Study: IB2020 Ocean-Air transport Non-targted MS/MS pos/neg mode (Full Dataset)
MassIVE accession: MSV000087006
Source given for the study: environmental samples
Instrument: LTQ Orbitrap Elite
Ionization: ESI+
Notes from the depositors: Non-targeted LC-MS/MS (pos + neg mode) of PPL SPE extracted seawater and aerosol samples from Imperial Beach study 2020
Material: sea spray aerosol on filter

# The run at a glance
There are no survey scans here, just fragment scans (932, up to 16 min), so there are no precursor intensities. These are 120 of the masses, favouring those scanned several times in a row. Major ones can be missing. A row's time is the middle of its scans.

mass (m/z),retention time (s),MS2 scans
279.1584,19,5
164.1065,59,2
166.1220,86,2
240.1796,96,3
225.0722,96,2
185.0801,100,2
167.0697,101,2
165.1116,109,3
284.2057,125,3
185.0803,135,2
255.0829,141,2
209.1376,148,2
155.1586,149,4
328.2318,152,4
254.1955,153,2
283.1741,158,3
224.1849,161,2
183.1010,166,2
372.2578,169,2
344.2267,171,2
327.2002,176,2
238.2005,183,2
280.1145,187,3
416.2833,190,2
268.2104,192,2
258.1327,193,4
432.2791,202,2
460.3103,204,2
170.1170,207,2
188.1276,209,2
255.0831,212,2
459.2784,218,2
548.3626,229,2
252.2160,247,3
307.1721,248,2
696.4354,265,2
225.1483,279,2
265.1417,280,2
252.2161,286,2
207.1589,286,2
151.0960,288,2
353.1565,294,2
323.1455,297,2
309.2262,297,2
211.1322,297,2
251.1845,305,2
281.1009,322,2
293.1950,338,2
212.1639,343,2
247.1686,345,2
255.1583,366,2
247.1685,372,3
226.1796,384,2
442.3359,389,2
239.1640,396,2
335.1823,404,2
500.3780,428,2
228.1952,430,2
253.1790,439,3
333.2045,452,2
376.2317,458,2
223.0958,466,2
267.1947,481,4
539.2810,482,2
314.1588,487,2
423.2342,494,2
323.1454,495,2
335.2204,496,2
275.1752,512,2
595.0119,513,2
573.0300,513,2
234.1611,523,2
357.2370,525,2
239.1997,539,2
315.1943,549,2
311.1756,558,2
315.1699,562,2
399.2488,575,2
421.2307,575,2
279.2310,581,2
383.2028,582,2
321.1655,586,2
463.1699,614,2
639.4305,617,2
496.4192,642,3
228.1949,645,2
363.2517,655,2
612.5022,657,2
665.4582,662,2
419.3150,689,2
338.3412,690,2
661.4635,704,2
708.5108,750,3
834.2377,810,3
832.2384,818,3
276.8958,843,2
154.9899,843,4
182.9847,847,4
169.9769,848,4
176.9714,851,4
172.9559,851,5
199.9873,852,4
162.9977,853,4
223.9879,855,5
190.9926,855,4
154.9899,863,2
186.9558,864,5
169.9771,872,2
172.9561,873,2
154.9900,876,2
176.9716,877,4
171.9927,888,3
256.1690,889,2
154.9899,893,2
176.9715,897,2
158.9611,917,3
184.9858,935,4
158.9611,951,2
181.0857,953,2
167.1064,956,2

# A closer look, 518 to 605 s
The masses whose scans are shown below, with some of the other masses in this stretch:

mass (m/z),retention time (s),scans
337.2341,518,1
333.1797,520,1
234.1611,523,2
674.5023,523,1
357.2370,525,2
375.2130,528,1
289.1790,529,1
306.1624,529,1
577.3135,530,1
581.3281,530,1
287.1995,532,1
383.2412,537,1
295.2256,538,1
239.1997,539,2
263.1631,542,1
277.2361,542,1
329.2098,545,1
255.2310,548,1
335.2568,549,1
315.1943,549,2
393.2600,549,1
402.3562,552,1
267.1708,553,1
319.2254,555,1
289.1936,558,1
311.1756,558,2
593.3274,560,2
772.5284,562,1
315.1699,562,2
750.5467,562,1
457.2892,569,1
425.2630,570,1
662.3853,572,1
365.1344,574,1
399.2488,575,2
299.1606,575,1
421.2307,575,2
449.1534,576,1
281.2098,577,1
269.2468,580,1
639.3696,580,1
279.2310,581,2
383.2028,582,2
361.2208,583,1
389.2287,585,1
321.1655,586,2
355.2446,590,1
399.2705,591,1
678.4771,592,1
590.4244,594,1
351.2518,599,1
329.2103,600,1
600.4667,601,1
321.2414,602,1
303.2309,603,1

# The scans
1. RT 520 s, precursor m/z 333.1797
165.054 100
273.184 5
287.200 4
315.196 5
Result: Tentatively Isoxaben, CCC(C)(CC)c1cc(NC(=O)c2c(OC)cccc2OC)on1 (C18H24N2O4, [M+H]+). (p = 0.53).
Structure candidates for C18H24N2O4 [M+H]+, most likely first: Isoxaben, CCC(C)(CC)c1cc(NC(=O)c2c(OC)cccc2OC)on1: 53% | not listed: 47%
Peak formulas, by exact mass: 165.054 = C9H9O3+

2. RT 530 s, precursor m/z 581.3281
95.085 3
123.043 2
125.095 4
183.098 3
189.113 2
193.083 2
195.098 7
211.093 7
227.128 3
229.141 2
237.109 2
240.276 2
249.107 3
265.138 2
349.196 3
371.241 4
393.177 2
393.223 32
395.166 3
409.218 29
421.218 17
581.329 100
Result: Likely formula C29H50O10 ([M+Na]+, ion C29H50NaO10+). (p = 0.95).
Peak formulas, by exact mass: 95.085 = C7H11+ | 125.095 = C8H13O+ | 183.098 = C8H16NaO3+ | 193.083 = C9H14NaO3+ | 195.098 = C9H16NaO3+ | 211.093 = C9H16NaO4+ | 227.128 = C12H19O4+ | 229.141 = C10H22NaO4+ | 237.109 = C11H18NaO4+ | 371.241 = C20H35O6+ | 393.223 = C20H34NaO6+ | 395.166 = C18H28NaO8+ | 409.218 = C20H34NaO7+ | 421.218 = C21H34NaO7+ | 581.329 = precursor

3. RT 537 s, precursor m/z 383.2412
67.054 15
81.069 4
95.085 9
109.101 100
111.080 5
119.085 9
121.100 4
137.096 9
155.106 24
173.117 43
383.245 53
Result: Candidate ion formulas, none certain: C21H35O6+, score 0.90. Assuming C21H35O6+: assigned ions: 173.117 C9H17O3+, 155.106 C9H15O2+, 137.096 C9H13O+, 121.100 C9H13+, 119.085 C9H11+, 111.080 C7H11O+, 109.101 C8H13+, 95.085 C7H11+, 81.069 C6H9+, 67.054 C5H7+. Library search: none.

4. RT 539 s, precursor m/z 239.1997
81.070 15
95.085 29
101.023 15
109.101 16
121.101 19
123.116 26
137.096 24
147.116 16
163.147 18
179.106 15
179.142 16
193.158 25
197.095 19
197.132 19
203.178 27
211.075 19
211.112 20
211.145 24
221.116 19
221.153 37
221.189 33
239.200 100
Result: Likely formula C15H26O2 ([M+H]+, ion C15H27O2+). (p = 0.82).
Peak formulas, by exact mass: 81.070 = C6H9+ | 95.085 = C7H11+ | 109.101 = C8H13+ | 121.101 = C9H13+ | 123.116 = C9H15+ | 137.096 = C9H13O+ | 163.147 = C12H19+ (C3H8O2 lost) | 179.142 = C12H19O+ (C3H8O lost) | 193.158 = C13H21O+ (C2H6O lost) | 203.178 = C15H23+ (2 H2O lost) | 221.189 = C15H25O+ (H2O lost) | 239.200 = precursor

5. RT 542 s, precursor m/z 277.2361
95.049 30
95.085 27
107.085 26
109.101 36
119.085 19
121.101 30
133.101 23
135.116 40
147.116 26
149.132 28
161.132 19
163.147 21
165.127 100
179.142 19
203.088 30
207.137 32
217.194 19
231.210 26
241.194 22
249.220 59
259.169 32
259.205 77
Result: Ion formula probably C15H33O4+. This spectrum alone may not be enough to confirm it.

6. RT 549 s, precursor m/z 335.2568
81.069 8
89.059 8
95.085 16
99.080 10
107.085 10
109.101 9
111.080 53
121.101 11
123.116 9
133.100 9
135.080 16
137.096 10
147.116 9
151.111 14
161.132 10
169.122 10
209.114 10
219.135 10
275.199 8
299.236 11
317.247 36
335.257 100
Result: Likely formula C21H34O3 ([M+H]+, ion C21H35O3+). (p = 0.91).
Peak formulas, by exact mass: 81.069 = C6H9+ | 95.085 = C7H11+ | 99.080 = C6H11O+ | 107.085 = C8H11+ | 109.101 = C8H13+ | 111.080 = C7H11O+ | 121.101 = C9H13+ | 123.116 = C9H15+ | 133.100 = C10H13+ | 135.080 = C9H11O+ | 137.096 = C9H13O+ | 147.116 = C11H15+ | 151.111 = C10H15O+ | 161.132 = C12H17+ | 169.122 = C10H17O2+ | 275.199 = C18H27O2+ (C3H8O lost) | 299.236 = C21H31O+ (2 H2O lost) | 317.247 = C21H33O2+ (H2O lost) | 335.257 = precursor

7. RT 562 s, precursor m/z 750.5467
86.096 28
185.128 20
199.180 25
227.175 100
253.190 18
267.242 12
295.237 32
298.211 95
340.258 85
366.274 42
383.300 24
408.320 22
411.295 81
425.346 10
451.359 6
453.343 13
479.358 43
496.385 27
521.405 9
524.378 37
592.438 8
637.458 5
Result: Likely formula C39H71N7O7 ([M+H]+, ion C39H72N7O7+). (p = 0.97). Class: Carboxylic acids and derivatives.
Structure candidates for C39H71N7O7 [M+H]+, most likely first: CC(C)CC1NC(=O)C(C)NC(=O)C(CC(C)C)NC(=O)C(CC(C)C)NC(=O)C(CC(C)C)NC(=O)C(CC(C)C)NC(=O)C(CC(C)C)NC1=O (in silico): 13% | not listed: 87%
Peak formulas, by exact mass: 86.096 = C5H12N+ | 185.128 = C9H17N2O2+ | 199.180 = C11H23N2O+ | 227.175 = C12H23N2O2+ | 253.190 = C14H25N2O2+ | 267.242 = C16H31N2O+ | 295.237 = C17H31N2O2+ | 298.211 = C15H28N3O3+ | 340.258 = C18H34N3O3+ | 366.274 = C20H36N3O3+ | 383.300 = C20H39N4O3+ | 408.320 = C23H42N3O3+ | 411.295 = C21H39N4O4+ | 451.359 = C20H47N6O5+ | 453.343 = C24H45N4O4+ | 479.358 = C26H47N4O4+ | 496.385 = C26H50N5O4+ | 521.405 = C29H53N4O4+ | 524.378 = C27H50N5O5+ | 592.438 = C27H58N7O7+

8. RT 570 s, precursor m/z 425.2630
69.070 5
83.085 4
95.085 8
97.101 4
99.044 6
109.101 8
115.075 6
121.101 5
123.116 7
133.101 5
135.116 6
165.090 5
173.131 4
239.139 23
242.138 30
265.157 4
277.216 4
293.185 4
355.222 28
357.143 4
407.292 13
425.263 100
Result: The ion is best explained as C22H37N2O6+.
Peak formulas, by exact mass: 69.070 = C5H9+ | 83.085 = C6H11+ | 95.085 = C7H11+ | 97.101 = C7H13+ | 99.044 = C5H7O2+ | 109.101 = C8H13+ | 115.075 = C6H11O2+ | 121.101 = C9H13+ | 123.116 = C9H15+ | 133.101 = C10H13+ | 135.116 = C10H15+ | 165.090 = C10H13O2+ | 173.131 = C13H17+ | 239.139 = C12H19N2O3+ | 242.138 = C12H20NO4+ | 277.216 = C18H29O2+ | 293.185 = C16H25N2O3+ | 355.222 = C18H31N2O5+ (C4H6O lost) | 425.263 = precursor

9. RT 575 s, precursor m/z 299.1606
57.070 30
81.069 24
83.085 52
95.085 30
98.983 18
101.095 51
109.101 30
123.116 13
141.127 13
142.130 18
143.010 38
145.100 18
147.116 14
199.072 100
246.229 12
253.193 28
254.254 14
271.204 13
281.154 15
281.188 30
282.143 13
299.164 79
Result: Ion formula C12H28O6P+; adduct and structure open. (p = 0.99). Class: Organic phosphoric acids and derivatives. Possibly formed in the source.
Peak formulas, by exact mass: 57.070 = C4H9+ | 81.069 = C6H9+ | 83.085 = C6H11+ | 95.085 = C7H11+ | 98.983 = H4O4P+ | 101.095 = C6H13O+ | 109.101 = C8H13+ | 123.116 = C9H15+ | 141.127 = C9H17O+ | 143.010 = C2H8O5P+ | 145.100 = C11H13+ | 147.116 = C11H15+ | 199.072 = C6H16O5P+ | 299.164 = precursor

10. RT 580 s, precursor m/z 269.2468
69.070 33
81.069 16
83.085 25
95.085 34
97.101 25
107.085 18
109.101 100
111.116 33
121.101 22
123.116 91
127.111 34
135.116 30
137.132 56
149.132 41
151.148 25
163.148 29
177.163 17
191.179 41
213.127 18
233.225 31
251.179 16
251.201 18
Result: Likely formula C17H32O2 ([M+H]+, ion C17H33O2+). (p = 0.81).
Structure candidates for C17H32O2 [M+H]+, most likely first: CC(O)CC1C(C)(O)CCC2C(C)(C)CCCC21C: 12% | CC1CC(C)(C)C2CCC(C)(O)C(CCO)C2(C)C1: 3% | not listed: 85%
Peak formulas, by exact mass: 69.070 = C5H9+ | 81.069 = C6H9+ | 83.085 = C6H11+ | 95.085 = C7H11+ | 97.101 = C7H13+ | 107.085 = C8H11+ | 109.101 = C8H13+ | 111.116 = C8H15+ | 121.101 = C9H13+ | 123.116 = C9H15+ | 127.111 = C8H15O+ | 135.116 = C10H15+ | 137.132 = C10H17+ | 151.148 = C11H19+ | 191.179 = C14H23+ | 233.225 = C17H29+ (2 H2O lost)

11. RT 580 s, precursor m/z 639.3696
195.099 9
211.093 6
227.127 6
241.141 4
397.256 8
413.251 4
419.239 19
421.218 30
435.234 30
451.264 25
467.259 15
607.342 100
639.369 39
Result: Likely formula C32H56O11 ([M+Na]+, ion C32H56NaO11+). (p = 0.95).
Peak formulas, by exact mass: 195.099 = C9H16NaO3+ | 211.093 = C9H16NaO4+ | 227.127 = C12H19O4+ | 241.141 = C11H22NaO4+ | 397.256 = C22H37O6+ | 413.251 = C22H37O7+ | 419.239 = C22H36NaO6+ | 421.218 = C21H34NaO7+ | 435.234 = C22H36NaO7+ | 451.264 = C23H40NaO7+ | 467.259 = C23H40NaO8+ | 607.342 = C31H52NaO10+ (CH4O lost) | 639.369 = precursor

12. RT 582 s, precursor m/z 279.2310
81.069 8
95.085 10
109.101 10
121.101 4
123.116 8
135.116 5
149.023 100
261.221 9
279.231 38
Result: Ion formula C18H31O2+; adduct and structure open.

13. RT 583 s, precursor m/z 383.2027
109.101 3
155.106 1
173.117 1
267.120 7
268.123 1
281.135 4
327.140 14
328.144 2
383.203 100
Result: [M+Na]+ of C18H32O7, probably Tributyl citrate, CCCCOC(=O)CC(O)(CC(=O)OCCCC)C(=O)OCCCC. (p = 0.86). Class: Carboxylic acids and derivatives.
Structure candidates for C18H32O7 [M+Na]+, most likely first: Tributyl citrate, CCCCOC(=O)CC(O)(CC(=O)OCCCC)C(=O)OCCCC: 86% | tris(2-methylpropyl) 2-hydroxypropane-1,2,3-tricarboxylate, CC(C)COC(=O)CC(O)(CC(=O)OCC(C)C)C(=O)OCC(C)C: 6% | not listed: 8%
Peak formulas, by exact mass: 109.101 = C8H13+ | 155.106 = C9H15O2+ | 173.117 = C9H17O3+ | 267.120 = C12H20NaO5+ | 281.135 = C13H22NaO5+ | 327.140 = C14H24NaO7+ (C4H8 lost) | 383.203 = precursor

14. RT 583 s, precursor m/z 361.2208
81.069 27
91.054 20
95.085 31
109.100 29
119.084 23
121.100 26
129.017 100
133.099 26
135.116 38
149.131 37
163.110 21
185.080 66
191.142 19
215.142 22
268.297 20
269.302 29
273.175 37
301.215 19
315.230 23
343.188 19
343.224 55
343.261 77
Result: Elutes with scan 13, and together they fit one molecule, C18H32O7, as [M+Na]+ there and [M+H]+ here. The ion is then C18H33O7+.
Structure candidates for C18H32O7 [M+H]+, most likely first: Tributyl citrate, CCCCOC(=O)CC(O)(CC(=O)OCCCC)C(=O)OCCCC: 35% | not listed: 65%
Peak formulas, by exact mass: 81.069 = C6H9+ | 91.054 = C7H7+ | 95.085 = C7H11+ | 109.100 = C8H13+ | 119.084 = C9H11+ | 121.100 = C9H13+ | 129.017 = C5H5O4+ | 135.116 = C10H15+ | 149.131 = C11H17+ | 163.110 = C11H15O+ | 185.080 = C9H13O4+ | 191.142 = C13H19O+ | 215.142 = C15H19O+

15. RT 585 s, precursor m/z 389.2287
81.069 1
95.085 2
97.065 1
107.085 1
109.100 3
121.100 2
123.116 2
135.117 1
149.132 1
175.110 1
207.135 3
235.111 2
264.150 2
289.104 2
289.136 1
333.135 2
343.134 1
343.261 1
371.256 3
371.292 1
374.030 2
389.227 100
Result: Ion formula probably C21H34NaO5+. (p = 0.86).
Peak formulas, by exact mass: 81.069 = C6H9+ | 95.085 = C7H11+ | 97.065 = C6H9O+ | 107.085 = C8H11+ | 109.100 = C8H13+ | 121.100 = C9H13+ | 123.116 = C9H15+ | 135.117 = C10H15+ | 149.132 = C11H17+ | 207.135 = C11H20NaO2+ | 289.104 = C14H18NaO5+ | 389.227 = precursor

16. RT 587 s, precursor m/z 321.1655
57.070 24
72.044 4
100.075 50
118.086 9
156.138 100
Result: Fragments with one fitting formula: 156.138 C9H18NO+, 118.086 C5H12NO2+, 100.075 C5H10NO+, 57.070 C4H9+. Candidate ion formulas, none certain: C13H25N2O7+, score 0.25; C14H29N2O2S2+, score 0.15. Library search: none.

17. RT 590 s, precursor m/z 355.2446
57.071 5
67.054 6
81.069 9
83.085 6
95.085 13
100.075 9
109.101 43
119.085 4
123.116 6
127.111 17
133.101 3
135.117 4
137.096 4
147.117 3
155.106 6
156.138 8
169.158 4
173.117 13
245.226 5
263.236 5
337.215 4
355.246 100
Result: Fragments with one fitting formula: 173.117 C9H17O3+, 169.158 C11H21O+, 155.106 C9H15O2+, 147.117 C11H15+, 137.096 C9H13O+, 135.117 C10H15+, 133.101 C10H13+, 127.111 C8H15O+, 123.116 C9H15+, 119.085 C9H11+, 109.101 C8H13+, 100.075 C5H10NO+, 95.085 C7H11+, 83.085 C6H11+, 81.069 C6H9+, 67.054 C5H7+. No confident formula. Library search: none.

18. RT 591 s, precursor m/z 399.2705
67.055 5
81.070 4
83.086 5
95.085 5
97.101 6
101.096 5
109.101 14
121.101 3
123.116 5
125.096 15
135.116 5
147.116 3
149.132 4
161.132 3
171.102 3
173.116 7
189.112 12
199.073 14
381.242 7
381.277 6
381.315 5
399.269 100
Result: Fragments with one fitting formula: 173.116 C9H17O3+, 161.132 C12H17+, 149.132 C11H17+, 147.116 C11H15+, 135.116 C10H15+, 125.096 C8H13O+, 123.116 C9H15+, 121.101 C9H13+, 109.101 C8H13+, 101.096 C6H13O+, 97.101 C7H13+, 95.085 C7H11+, 83.086 C6H11+, 81.070 C6H9+. Candidate ion formulas, none certain: C20H40NaO6+, score 0.12. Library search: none.

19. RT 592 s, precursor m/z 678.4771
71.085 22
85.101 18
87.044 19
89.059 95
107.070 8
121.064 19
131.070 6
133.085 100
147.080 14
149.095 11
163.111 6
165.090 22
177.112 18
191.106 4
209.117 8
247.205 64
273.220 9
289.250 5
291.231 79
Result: Tentatively CCCCCCCCCc1ccc(OCCOCCOCCOCCOCCOCCOCCOCCOCCOCCO)cc1 or a related isomer (C35H64O11, [M+NH4]+). (p = 0.52). Class: Phenol ethers.
Structure candidates for C35H64O11 [M+NH4]+, most likely first: CCCCCCCCCc1ccc(OCCOCCOCCOCCOCCOCCOCCOCCOCCOCCO)cc1: 18% | CCCCCCC(C)(C)c1ccc(OCCOCCOCCOCCOCCOCCOCCOCCOCCOCCO)cc1: 14% | CC(C)CC(C)CC(C)c1ccc(OCCOCCOCCOCCOCCOCCOCCOCCOCCOCCO)cc1: 6% | not listed: 62%
Peak formulas, by exact mass: 71.085 = C5H11+ | 85.101 = C6H13+ | 87.044 = C4H7O2+ | 89.059 = C4H9O2+ | 107.070 = C4H11O3+ | 121.064 = C8H9O+ | 131.070 = C6H11O3+ | 133.085 = C6H13O3+ | 147.080 = C10H11O+ | 149.095 = C10H13O+ | 163.111 = C11H15O+ | 165.090 = C10H13O2+ | 177.112 = C8H17O4+ | 191.106 = C12H15O2+ | 209.117 = C12H17O3+ | 247.205 = C17H27O+ | 273.220 = C19H29O+ | 291.231 = C19H31O2+

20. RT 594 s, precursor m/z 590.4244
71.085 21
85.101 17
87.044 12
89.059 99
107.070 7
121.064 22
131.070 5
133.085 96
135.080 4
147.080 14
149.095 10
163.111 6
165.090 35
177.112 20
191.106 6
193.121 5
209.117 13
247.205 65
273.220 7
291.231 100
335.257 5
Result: Tentatively CCCCCCCCCc1ccc(OCCOCCOCCOCCOCCOCCOCCOCCO)cc1 or a related isomer (C31H56O9, [M+NH4]+). (p = 0.52). Class: Phenol ethers.
Structure candidates for C31H56O9 [M+NH4]+, most likely first: CCCCCCCCCc1ccc(OCCOCCOCCOCCOCCOCCOCCOCCO)cc1: 30% | CCCCCCC(C)(C)c1ccc(OCCOCCOCCOCCOCCOCCOCCOCCO)cc1: 20% | not listed: 50%
Peak formulas, by exact mass: 71.085 = C5H11+ | 85.101 = C6H13+ | 87.044 = C4H7O2+ | 107.070 = C4H11O3+ | 121.064 = C8H9O+ | 131.070 = C6H11O3+ | 135.080 = C9H11O+ | 147.080 = C10H11O+ | 149.095 = C10H13O+ | 163.111 = C11H15O+ | 165.090 = C10H13O2+ | 191.106 = C12H15O2+ | 193.121 = C12H17O2+ | 209.117 = C12H17O3+ | 247.205 = C17H27O+ | 273.220 = C19H29O+ | 291.231 = C19H31O2+

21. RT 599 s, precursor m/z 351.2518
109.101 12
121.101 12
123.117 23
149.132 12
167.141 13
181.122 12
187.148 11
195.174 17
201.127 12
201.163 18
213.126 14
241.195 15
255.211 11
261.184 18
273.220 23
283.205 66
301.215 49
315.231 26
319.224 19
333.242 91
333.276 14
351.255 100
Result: Neutral losses: 2 H2O to 315.231. Fragments with one fitting formula: 149.132 C11H17+, 123.117 C9H15+, 121.101 C9H13+, 109.101 C8H13+. No confident formula. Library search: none.

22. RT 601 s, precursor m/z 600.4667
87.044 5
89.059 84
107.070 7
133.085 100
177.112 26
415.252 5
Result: [M+NH4]+ of C30H62O10; probably Polidocanol, CCCCCCCCCCCCOCCOCCOCCOCCOCCOCCOCCOCCOCCO or a near isomer. (p = 0.85). Class: Organooxygen compounds.
Peak formulas, by exact mass: 87.044 = C4H7O2+ | 89.059 = C4H9O2+ | 107.070 = C4H11O3+ | 133.085 = C6H13O3+ | 177.112 = C8H17O4+ | 415.252 = C18H39O10+

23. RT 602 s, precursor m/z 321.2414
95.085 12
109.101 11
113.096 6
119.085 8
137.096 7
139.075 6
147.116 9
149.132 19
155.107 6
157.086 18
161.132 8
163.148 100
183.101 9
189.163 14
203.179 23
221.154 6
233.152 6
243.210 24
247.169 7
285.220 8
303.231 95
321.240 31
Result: Likely formula C20H32O3 ([M+H]+, ion C20H33O3+). (p = 0.93). Class: Prenol lipids.
Structure candidates for C20H32O3 [M+H]+, most likely first: Grindelic acid, CC1=CCC2C(C)(C)CCCC2(C)C12CCC(C)(CC(=O)O)O2: 39% | not listed: 61%
Peak formulas, by exact mass: 95.085 = C7H11+ | 109.101 = C8H13+ | 113.096 = C7H13O+ | 119.085 = C9H11+ | 137.096 = C9H13O+ | 139.075 = C8H11O2+ | 147.116 = C11H15+ | 149.132 = C11H17+ | 155.107 = C9H15O2+ | 157.086 = C8H13O3+ | 161.132 = C12H17+ | 163.148 = C12H19+ | 183.101 = C10H15O3+ | 189.163 = C14H21+ | 203.179 = C15H23+ | 221.154 = C14H21O2+ | 233.152 = C15H21O2+ (C5H12O lost) | 243.210 = C18H27+ (C2H6O3 lost) | 247.169 = C16H23O2+ (C4H10O lost) | 285.220 = C20H29O+ (2 H2O lost) | 303.231 = C20H31O2+ (H2O lost) | 321.240 = precursor

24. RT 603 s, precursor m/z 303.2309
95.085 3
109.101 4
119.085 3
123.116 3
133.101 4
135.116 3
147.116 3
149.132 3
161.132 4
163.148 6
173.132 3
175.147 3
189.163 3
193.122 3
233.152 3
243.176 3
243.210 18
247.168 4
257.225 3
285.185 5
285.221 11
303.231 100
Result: Elutes with scan 23, and together they fit one molecule, C20H32O3, as [M+H]+ there and [M+H-H2O]+ here. So this ion is probably C20H31O2+.
Peak formulas, by exact mass: 95.085 = C7H11+ | 109.101 = C8H13+ | 119.085 = C9H11+ | 123.116 = C9H15+ | 133.101 = C10H13+ | 135.116 = C10H15+ | 147.116 = C11H15+ | 149.132 = C11H17+ | 161.132 = C12H17+ | 163.148 = C12H19+ | 173.132 = C13H17+ | 175.147 = C13H19+ | 189.163 = C14H21+ | 193.122 = C12H17O2+ | 233.152 = C15H21O2+ (C5H10 lost) | 243.210 = C18H27+ (C2H4O2 lost) | 247.168 = C16H23O2+ (C4H8 lost) | 257.225 = C19H29+ (CH2O2 lost) | 285.221 = C20H29O+ (H2O lost) | 303.231 = precursor

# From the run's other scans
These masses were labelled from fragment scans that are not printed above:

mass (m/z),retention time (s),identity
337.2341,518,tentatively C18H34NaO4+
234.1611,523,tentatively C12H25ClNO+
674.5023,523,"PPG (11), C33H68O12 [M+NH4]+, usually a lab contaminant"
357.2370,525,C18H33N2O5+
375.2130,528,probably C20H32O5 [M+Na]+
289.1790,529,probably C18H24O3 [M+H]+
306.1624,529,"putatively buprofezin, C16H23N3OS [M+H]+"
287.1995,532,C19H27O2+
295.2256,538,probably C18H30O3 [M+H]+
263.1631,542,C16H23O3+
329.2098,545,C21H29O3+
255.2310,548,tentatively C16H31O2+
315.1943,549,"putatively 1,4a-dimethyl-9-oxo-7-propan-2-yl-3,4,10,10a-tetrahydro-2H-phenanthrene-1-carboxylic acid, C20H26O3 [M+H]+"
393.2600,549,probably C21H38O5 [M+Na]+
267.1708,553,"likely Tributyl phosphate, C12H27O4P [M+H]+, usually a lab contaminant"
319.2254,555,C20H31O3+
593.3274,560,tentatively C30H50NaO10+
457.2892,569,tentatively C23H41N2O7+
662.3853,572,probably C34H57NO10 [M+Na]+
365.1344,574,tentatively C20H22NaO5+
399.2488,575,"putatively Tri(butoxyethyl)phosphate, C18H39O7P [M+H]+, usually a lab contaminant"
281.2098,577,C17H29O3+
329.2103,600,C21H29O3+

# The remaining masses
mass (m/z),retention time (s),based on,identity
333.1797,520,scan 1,"tentatively Isoxaben, C18H24N2O4 [M+H]+"
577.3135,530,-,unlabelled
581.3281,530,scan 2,probably C29H50O10 [M+Na]+
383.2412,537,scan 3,unlabelled
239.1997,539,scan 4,probably C15H26O2 [M+H]+
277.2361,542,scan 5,tentatively C15H33O4+
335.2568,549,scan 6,probably C21H34O3 [M+H]+
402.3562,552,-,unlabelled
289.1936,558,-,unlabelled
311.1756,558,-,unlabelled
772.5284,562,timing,probably [M+Na]+ of the molecule that gives 750.5467 (C39H71N7O7)
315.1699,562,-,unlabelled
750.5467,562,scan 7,probably C39H71N7O7 [M+H]+
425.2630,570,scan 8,C22H37N2O6+
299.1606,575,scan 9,C12H28O6P+
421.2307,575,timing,"probably [M+Na]+ of the molecule that gives 399.2488 (putatively Tri(butoxyethyl)phosphate), usually a lab contaminant"
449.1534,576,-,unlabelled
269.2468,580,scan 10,probably C17H32O2 [M+H]+
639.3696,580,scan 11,probably C32H56O11 [M+Na]+
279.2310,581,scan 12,probably C18H31O2+
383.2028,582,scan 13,"likely Tributyl citrate, C18H32O7 [M+Na]+, usually a lab contaminant"
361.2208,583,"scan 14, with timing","probably [M+H]+ of the molecule that gives 383.2028 (likely Tributyl citrate), usually a lab contaminant"
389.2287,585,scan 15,tentatively C21H34NaO5+
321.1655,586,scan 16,unlabelled
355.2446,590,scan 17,unlabelled
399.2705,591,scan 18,unlabelled
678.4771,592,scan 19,"tentatively CCCCCCCCCc1ccc(OCCOCCOCCOCCOCCOCCOCCOCCOCCOCCO)cc1 or an isomer, C35H64O11 [M+NH4]+, usually a lab contaminant"
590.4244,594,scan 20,"tentatively CCCCCCCCCc1ccc(OCCOCCOCCOCCOCCOCCOCCOCCO)cc1 or an isomer, C31H56O9 [M+NH4]+, usually a lab contaminant"
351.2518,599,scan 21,unlabelled
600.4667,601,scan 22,"likely Polidocanol or an isomer, C30H62O10 [M+NH4]+, usually a lab contaminant"
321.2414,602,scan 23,probably C20H32O3 [M+H]+
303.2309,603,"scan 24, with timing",probably [M+H-H2O]+ of the molecule that gives 321.2414 (C20H32O3)

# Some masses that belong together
- At 562 s, 2 masses probably come from one molecule, C39H71N7O7: 750.5467 [M+H]+ and 772.5284 [M+Na]+.
- At 575 s, 2 masses probably come from one molecule, putatively Tri(butoxyethyl)phosphate (C18H39O7P), usually a lab contaminant: 399.2488 [M+H]+ and 421.2307 [M+Na]+.
- At 582 s, 2 masses probably come from one molecule, likely Tributyl citrate (C18H32O7), usually a lab contaminant: 383.2028 [M+Na]+ and 361.2208 [M+H]+.
- At 602 s, 2 masses probably come from one molecule, C20H32O3: 321.2414 [M+H]+ and 303.2309 [M+H-H2O]+.